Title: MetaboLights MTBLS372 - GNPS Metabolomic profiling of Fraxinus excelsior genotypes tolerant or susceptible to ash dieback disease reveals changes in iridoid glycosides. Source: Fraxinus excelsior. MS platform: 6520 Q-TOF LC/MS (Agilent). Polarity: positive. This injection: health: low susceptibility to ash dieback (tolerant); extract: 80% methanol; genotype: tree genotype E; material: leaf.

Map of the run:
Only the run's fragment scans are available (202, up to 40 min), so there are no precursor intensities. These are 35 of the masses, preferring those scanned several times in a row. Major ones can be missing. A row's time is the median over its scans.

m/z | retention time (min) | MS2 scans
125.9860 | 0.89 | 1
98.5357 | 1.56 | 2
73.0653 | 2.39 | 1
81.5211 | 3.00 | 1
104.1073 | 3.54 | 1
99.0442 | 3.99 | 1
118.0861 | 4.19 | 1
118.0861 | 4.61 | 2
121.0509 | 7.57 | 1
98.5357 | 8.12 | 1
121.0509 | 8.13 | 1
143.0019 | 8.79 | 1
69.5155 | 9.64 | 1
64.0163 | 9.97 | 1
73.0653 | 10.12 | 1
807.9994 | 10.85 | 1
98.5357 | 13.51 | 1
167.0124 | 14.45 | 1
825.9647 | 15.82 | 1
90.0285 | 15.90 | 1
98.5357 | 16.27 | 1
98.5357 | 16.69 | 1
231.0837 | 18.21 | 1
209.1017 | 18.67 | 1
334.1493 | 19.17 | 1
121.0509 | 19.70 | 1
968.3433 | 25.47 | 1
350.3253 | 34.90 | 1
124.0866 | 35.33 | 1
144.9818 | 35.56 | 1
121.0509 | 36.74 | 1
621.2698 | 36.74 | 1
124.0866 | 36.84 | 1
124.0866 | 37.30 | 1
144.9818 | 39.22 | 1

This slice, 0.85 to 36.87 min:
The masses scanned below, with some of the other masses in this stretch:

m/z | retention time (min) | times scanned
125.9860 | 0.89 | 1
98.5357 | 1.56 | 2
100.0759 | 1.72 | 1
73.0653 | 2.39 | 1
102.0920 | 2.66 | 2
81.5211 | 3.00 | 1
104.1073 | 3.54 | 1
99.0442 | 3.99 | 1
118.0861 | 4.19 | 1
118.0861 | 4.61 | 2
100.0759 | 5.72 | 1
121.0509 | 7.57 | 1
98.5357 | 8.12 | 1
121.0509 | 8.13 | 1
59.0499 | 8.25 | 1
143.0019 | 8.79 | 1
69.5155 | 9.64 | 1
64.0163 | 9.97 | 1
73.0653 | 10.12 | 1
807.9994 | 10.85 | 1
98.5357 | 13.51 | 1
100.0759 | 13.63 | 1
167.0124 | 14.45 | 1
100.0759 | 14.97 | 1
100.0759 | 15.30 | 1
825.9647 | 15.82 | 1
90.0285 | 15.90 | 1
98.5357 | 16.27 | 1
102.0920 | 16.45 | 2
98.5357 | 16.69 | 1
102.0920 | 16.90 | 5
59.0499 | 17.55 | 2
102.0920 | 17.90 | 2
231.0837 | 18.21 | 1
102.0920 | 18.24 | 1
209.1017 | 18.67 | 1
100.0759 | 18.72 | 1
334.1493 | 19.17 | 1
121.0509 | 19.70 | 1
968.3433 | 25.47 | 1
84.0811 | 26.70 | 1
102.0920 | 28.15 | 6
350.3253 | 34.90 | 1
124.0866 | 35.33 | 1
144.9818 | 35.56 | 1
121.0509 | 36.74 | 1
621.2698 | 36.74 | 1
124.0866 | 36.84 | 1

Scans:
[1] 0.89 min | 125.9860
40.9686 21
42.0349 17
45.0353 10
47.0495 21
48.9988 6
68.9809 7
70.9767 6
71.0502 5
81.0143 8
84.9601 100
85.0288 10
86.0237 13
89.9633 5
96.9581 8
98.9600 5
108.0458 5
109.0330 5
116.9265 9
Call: Formula: undetermined. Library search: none.

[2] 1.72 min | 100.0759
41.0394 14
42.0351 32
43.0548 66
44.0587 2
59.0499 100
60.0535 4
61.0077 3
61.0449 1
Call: The ion is C5H10NO+.
Fragment ions: 41.0394 = C3H5+ (loss of C2H5NO); 43.0548 = C3H7+ (loss of C2H3NO); 59.0499 = C3H7O+ (loss of C2H3N)

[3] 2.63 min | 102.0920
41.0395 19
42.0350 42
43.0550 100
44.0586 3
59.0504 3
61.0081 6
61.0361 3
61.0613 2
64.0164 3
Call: The ion is C5H12NO+. This ion alone may not settle the call.
Fragment ions: 41.0395 = C3H5+ (loss of C2H7NO); 43.0550 = C3H7+ (loss of C2H5NO)

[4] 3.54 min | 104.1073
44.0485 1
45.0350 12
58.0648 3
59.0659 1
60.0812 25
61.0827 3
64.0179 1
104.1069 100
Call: [M]+, C5H14NO, C[N+](C)(C)CCO, Choline [level 2] Stereochemistry is not determined.
Fragment ions: 44.0485 = C2H6N+ (loss of C3H8O); 58.0648 = C3H8N+ dimethyliminium; 60.0812 = C3H10N+ protonated trimethylamine; 104.1069 = precursor

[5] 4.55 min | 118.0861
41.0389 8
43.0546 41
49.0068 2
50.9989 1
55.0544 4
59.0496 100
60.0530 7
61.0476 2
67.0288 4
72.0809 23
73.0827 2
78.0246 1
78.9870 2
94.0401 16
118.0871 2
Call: The ion is C5H12NO2+. Class: Carboxylic acids and derivatives.
Fragment ions: 41.0389 = C3H5+ (loss of C2H7NO2); 43.0546 = C3H7+ (loss of C2H5NO2); 55.0544 = C4H7+ (loss of CH5NO2); 59.0496 = C3H7O+ (loss of C2H5NO); 72.0809 = C4H10N+ (loss of CH2O2); 118.0871 = precursor

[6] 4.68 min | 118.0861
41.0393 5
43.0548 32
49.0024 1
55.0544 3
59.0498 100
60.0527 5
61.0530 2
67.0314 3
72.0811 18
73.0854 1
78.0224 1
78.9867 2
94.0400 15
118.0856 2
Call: The ion is C5H12NO2+. Class: Carboxylic acids and derivatives.
Fragment ions: 41.0393 = C3H5+ (loss of C2H7NO2); 43.0548 = C3H7+ (loss of C2H5NO2); 59.0498 = C3H7O+ (loss of C2H5NO); 72.0811 = C4H10N+ (loss of CH2O2); 118.0856 = precursor

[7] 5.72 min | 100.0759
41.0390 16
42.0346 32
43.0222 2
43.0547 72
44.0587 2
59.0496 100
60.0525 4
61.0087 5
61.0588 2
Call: The ion is C5H10NO+.
Fragment ions: 41.0390 = C3H5+ (loss of C2H5NO); 42.0346 = C2H4N+ (loss of C3H6O); 43.0547 = C3H7+ (loss of C2H3NO); 59.0496 = C3H7O+ (loss of C2H3N)

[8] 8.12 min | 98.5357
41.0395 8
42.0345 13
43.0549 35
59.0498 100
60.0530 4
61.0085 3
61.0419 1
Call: Formula: undetermined. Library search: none.

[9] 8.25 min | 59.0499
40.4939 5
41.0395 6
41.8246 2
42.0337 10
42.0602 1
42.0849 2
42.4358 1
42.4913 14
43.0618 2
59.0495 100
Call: Tentative composition C3H7O+.

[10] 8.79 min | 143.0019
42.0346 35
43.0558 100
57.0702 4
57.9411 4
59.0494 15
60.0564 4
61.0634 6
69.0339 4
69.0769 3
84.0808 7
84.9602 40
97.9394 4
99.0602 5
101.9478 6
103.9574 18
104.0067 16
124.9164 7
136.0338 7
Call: By mass alone: 42.0346 C2H4N+. Formula: undetermined. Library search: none.

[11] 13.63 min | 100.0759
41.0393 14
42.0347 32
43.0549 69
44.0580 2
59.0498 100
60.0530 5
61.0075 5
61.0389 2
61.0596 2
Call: The ion is C5H10NO+.
Fragment ions: 41.0393 = C3H5+ (loss of C2H5NO); 42.0347 = C2H4N+ (loss of C3H6O); 43.0549 = C3H7+ (loss of C2H3NO); 59.0498 = C3H7O+ (loss of C2H3N)

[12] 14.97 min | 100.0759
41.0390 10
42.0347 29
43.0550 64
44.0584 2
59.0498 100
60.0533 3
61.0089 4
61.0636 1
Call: The ion is C5H10NO+.
Fragment ions: 41.0390 = C3H5+ (loss of C2H5NO); 42.0347 = C2H4N+ (loss of C3H6O); 43.0550 = C3H7+ (loss of C2H3NO); 59.0498 = C3H7O+ (loss of C2H3N)

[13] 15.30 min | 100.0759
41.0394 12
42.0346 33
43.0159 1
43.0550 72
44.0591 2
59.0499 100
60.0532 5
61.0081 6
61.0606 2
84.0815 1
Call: The ion is C5H10NO+.
Fragment ions: 41.0394 = C3H5+ (loss of C2H5NO); 42.0346 = C2H4N+ (loss of C3H6O); 43.0550 = C3H7+ (loss of C2H3NO); 59.0499 = C3H7O+ (loss of C2H3N)

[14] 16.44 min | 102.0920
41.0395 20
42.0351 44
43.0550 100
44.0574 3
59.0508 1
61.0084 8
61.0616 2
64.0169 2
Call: The ion is C5H12NO+. This ion alone may not settle the call.
Fragment ions: 41.0395 = C3H5+ (loss of C2H7NO); 43.0550 = C3H7+ (loss of C2H5NO)

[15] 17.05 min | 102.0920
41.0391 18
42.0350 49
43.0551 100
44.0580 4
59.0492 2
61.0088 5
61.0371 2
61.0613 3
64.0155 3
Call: The ion is C5H12NO+. This ion alone may not settle the call.
Fragment ions: 41.0391 = C3H5+ (loss of C2H7NO); 43.0551 = C3H7+ (loss of C2H5NO)

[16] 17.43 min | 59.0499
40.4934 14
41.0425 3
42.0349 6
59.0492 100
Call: Tentative composition C3H7O+.

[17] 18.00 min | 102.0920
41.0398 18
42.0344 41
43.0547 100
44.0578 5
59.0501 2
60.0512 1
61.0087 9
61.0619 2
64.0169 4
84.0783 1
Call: The ion is C5H12NO+. This ion alone may not settle the call.
Fragment ions: 42.0344 = C2H4N+ (loss of C3H8O); 43.0547 = C3H7+ (loss of C2H5NO)

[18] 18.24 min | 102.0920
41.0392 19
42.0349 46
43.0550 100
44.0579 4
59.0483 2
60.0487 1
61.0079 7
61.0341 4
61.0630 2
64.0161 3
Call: The ion is C5H12NO+. This ion alone may not settle the call.
Fragment ions: 41.0392 = C3H5+ (loss of C2H7NO); 43.0550 = C3H7+ (loss of C2H5NO)

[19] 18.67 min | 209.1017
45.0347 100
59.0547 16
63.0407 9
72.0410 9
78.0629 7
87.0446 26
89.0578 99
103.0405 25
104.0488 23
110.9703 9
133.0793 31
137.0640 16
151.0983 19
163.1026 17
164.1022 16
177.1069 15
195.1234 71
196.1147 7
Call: The ion is C8H17O6+. A better scan would help confirm this. Much of the strong signal is not assigned to this ion.

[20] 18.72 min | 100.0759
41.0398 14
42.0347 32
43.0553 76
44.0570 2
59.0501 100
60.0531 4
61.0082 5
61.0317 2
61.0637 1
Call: Tentative composition C5H10NO+. This spectrum alone may not be enough to confirm it.
Fragment ions: 42.0347 = C2H4N+ (loss of C3H6O); 59.0501 = C3H7O+ (loss of C2H3N)

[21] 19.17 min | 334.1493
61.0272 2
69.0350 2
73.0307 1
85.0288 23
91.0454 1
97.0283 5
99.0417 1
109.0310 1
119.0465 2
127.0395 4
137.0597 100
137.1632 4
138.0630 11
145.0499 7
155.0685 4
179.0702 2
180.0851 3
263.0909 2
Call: Putatively 2-Hydroxy-4-(2-hydroxyethyl)phenyl-beta-D-glucopyranoside (C14H20O8, [M+NH4]+): OCCc1ccc(OC2OC(CO)C(O)C(O)C2O)c(O)c1 A positional isomer or stereoisomer could give the same spectrum. Compound class: Organooxygen compounds.
Fragment ions: 85.0288 = C4H5O2+; 127.0395 = C6H7O3+; 137.0597 = C8H9O2+ (loss of C6H15NO6); 145.0499 = C6H9O4+ (loss of C8H15NO4); 155.0685 = C8H11O3+ (loss of C6H13NO5); 179.0702 = C10H11O3+; 180.0851 = C6H14NO5+ (loss of C8H10O3); 263.0909 = C14H15O5+

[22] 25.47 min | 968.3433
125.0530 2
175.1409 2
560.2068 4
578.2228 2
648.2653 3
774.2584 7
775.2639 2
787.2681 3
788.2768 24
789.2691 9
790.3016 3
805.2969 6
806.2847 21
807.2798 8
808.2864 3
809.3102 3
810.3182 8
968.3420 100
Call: Tentative composition C53H55NNaO15+.
Fragment ions: 788.2768 = C47H43NNaO9+ (loss of C6H12O6); 810.3182 = C47H49NNaO10+ (loss of C6H6O5); 968.3420 = precursor
Possible structures for C53H55NO15 [M+Na]+ (probability): CC(=O)Oc1cc(CO)c2c3c1C=Cc1cccc(c1)CC(O)CCC(N)C#CCc1c(OC4OC(C)C(O)C(O)(O)C4O)c(Cc4cccc(C5(O)CCCCC5)c4C=O)c(O)c(c1C3=O)C2=O: 13%; not listed: 87%

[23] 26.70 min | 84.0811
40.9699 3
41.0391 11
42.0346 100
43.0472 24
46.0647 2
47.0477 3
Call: C5H10N+; most likely C5H9N as [M+H]+. No structure assigned. Class: Organonitrogen compounds.
Fragment ions: 41.0391 = C3H5+ (loss of C2H5N); 42.0346 = C2H4N+ (loss of C3H6)
Possible structures for C5H9N [M+H]+ (probability): Isovaleronitrile, CC(C)CC#N: 15%; not listed: 85%

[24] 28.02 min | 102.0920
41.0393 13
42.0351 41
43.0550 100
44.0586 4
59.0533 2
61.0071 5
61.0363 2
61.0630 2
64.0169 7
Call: The ion is C5H12NO+. This ion alone may not settle the call.
Fragment ions: 41.0393 = C3H5+ (loss of C2H7NO); 43.0550 = C3H7+ (loss of C2H5NO)

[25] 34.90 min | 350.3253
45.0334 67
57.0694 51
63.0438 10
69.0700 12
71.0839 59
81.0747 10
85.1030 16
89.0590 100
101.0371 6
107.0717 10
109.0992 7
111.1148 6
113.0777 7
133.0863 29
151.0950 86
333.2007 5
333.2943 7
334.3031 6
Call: [M+NH4]+ of C19H40O4; a weak lead is 2-[2-(2-tridecoxyethoxy)ethoxy]ethanol, CCCCCCCCCCCCCOCCOCCOCCO or something close to it. Class: Organooxygen compounds.
Fragment ions: 45.0334 = C2H5O+; 57.0694 = C4H9+; 63.0438 = C2H7O2+; 69.0700 = C5H9+; 151.0950 = C6H15O4+ (loss of C13H29N)

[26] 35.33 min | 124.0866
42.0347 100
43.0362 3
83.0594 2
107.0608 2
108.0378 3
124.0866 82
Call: C6H10N3+; most likely C6H9N3 as [M+H]+. No structure assigned.
Fragment ions: 42.0347 = C2H4N+ (loss of C4H6N2); 124.0866 = precursor
Possible structures for C6H9N3 [M+H]+ (probability): 2,4,6-trimethyl-1,3,5-triazine, Cc1nc(C)nc(C)n1: 25%; 3,3'-Iminobispropanenitrile, N#CCCNCCC#N: 10%; 2,5-dimethylpyrimidin-4-amine, Cc1ncc(C)c(N)n1: 3%; not listed: 62%

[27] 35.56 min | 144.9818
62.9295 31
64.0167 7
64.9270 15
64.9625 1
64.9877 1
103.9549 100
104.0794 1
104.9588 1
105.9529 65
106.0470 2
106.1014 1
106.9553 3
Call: Reads as inorganic or metal-containing ion.

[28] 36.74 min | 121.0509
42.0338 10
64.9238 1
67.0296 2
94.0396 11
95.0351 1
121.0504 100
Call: C5H5N4+; most likely C5H4N4 as [M+H]+. No structure assigned.
Fragment ions: 67.0296 = C3H3N2+ (loss of C2H2N2); 94.0396 = C4H4N3+ (loss of HCN); 121.0504 = precursor
Possible structures for C5H4N4 [M+H]+ (probability): Purine, c1ncc2nc[nH]c2n1: 24%; 1H-imidazo[4,5-b]pyrazine, c1cnc2[nH]cnc2n1: 4%; not listed: 72%

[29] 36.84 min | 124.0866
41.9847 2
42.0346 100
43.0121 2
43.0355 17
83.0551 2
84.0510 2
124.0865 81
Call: Tentative composition C6H10N3+. This spectrum alone may not be enough to confirm it.
Fragment ions: 42.0346 = C2H4N+ (loss of C4H6N2); 124.0865 = precursor
Possible structures for C6H9N3 [M+H]+ (probability): 3,3'-Iminobispropanenitrile, N#CCCNCCC#N: 31%; 2,5-dimethylpyrimidin-4-amine, Cc1ncc(C)c(N)n1: 5%; not listed: 64%

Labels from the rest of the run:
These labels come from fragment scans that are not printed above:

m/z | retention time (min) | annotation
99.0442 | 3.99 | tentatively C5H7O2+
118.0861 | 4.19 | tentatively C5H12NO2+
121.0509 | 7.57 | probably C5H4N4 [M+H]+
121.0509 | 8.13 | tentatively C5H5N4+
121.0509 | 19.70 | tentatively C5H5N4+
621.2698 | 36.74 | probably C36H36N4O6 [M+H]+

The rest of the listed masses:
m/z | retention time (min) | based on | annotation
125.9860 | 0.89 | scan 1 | unlabelled
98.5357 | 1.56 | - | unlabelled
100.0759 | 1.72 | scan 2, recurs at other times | C5H10NO+ (perhaps background, or a peak's tail)
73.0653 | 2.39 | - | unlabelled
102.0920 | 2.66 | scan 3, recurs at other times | probably C5H12NO+ (perhaps background, or a peak's tail)
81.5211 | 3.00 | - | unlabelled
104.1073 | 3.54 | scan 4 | putatively Choline, C5H14NO [M]+
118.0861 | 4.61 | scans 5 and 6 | C5H12NO2+
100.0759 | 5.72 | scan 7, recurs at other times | C5H10NO+ (perhaps background, or a peak's tail)
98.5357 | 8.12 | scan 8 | unlabelled
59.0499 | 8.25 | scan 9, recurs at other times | tentatively C3H7O+ (perhaps background, or a peak's tail)
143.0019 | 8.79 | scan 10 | unlabelled
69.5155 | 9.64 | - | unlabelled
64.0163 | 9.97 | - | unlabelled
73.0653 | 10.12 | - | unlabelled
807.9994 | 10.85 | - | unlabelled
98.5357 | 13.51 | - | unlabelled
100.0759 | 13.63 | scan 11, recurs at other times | C5H10NO+ (perhaps background, or a peak's tail)
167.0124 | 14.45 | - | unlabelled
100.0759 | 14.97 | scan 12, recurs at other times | C5H10NO+ (perhaps background, or a peak's tail)
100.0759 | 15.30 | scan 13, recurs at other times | C5H10NO+ (perhaps background, or a peak's tail)
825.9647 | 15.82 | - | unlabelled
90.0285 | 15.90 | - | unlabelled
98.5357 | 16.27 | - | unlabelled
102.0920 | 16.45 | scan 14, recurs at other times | probably C5H12NO+ (perhaps background, or a peak's tail)
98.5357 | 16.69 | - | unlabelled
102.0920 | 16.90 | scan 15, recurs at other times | probably C5H12NO+ (perhaps background, or a peak's tail)
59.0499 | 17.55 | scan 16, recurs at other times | tentatively C3H7O+ (perhaps background, or a peak's tail)
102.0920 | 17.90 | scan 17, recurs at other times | probably C5H12NO+ (perhaps background, or a peak's tail)
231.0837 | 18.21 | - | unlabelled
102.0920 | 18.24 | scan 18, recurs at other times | probably C5H12NO+ (perhaps background, or a peak's tail)
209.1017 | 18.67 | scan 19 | probably C8H17O6+ (the spectrum may be mixed)
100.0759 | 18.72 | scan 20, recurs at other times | tentatively C5H10NO+ (perhaps background, or a peak's tail)
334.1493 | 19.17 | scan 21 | putatively 2-Hydroxy-4-(2-hydroxyethyl)phenyl-beta-D-glucopyranoside or an isomer, C14H20O8 [M+NH4]+
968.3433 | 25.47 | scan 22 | tentatively C53H55NNaO15+
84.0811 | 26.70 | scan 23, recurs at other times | probably C5H9N [M+H]+ (perhaps background, or a peak's tail)
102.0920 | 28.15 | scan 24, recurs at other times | probably C5H12NO+ (perhaps background, or a peak's tail)
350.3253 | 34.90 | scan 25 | tentatively 2-[2-(2-tridecoxyethoxy)ethoxy]ethanol or an isomer, C19H40O4 [M+NH4]+, usually a lab contaminant
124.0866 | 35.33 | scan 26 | probably C6H9N3 [M+H]+
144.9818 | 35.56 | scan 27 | probably an inorganic or metal-containing ion
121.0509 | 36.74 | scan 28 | probably C5H4N4 [M+H]+
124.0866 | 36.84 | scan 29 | tentatively C6H10N3+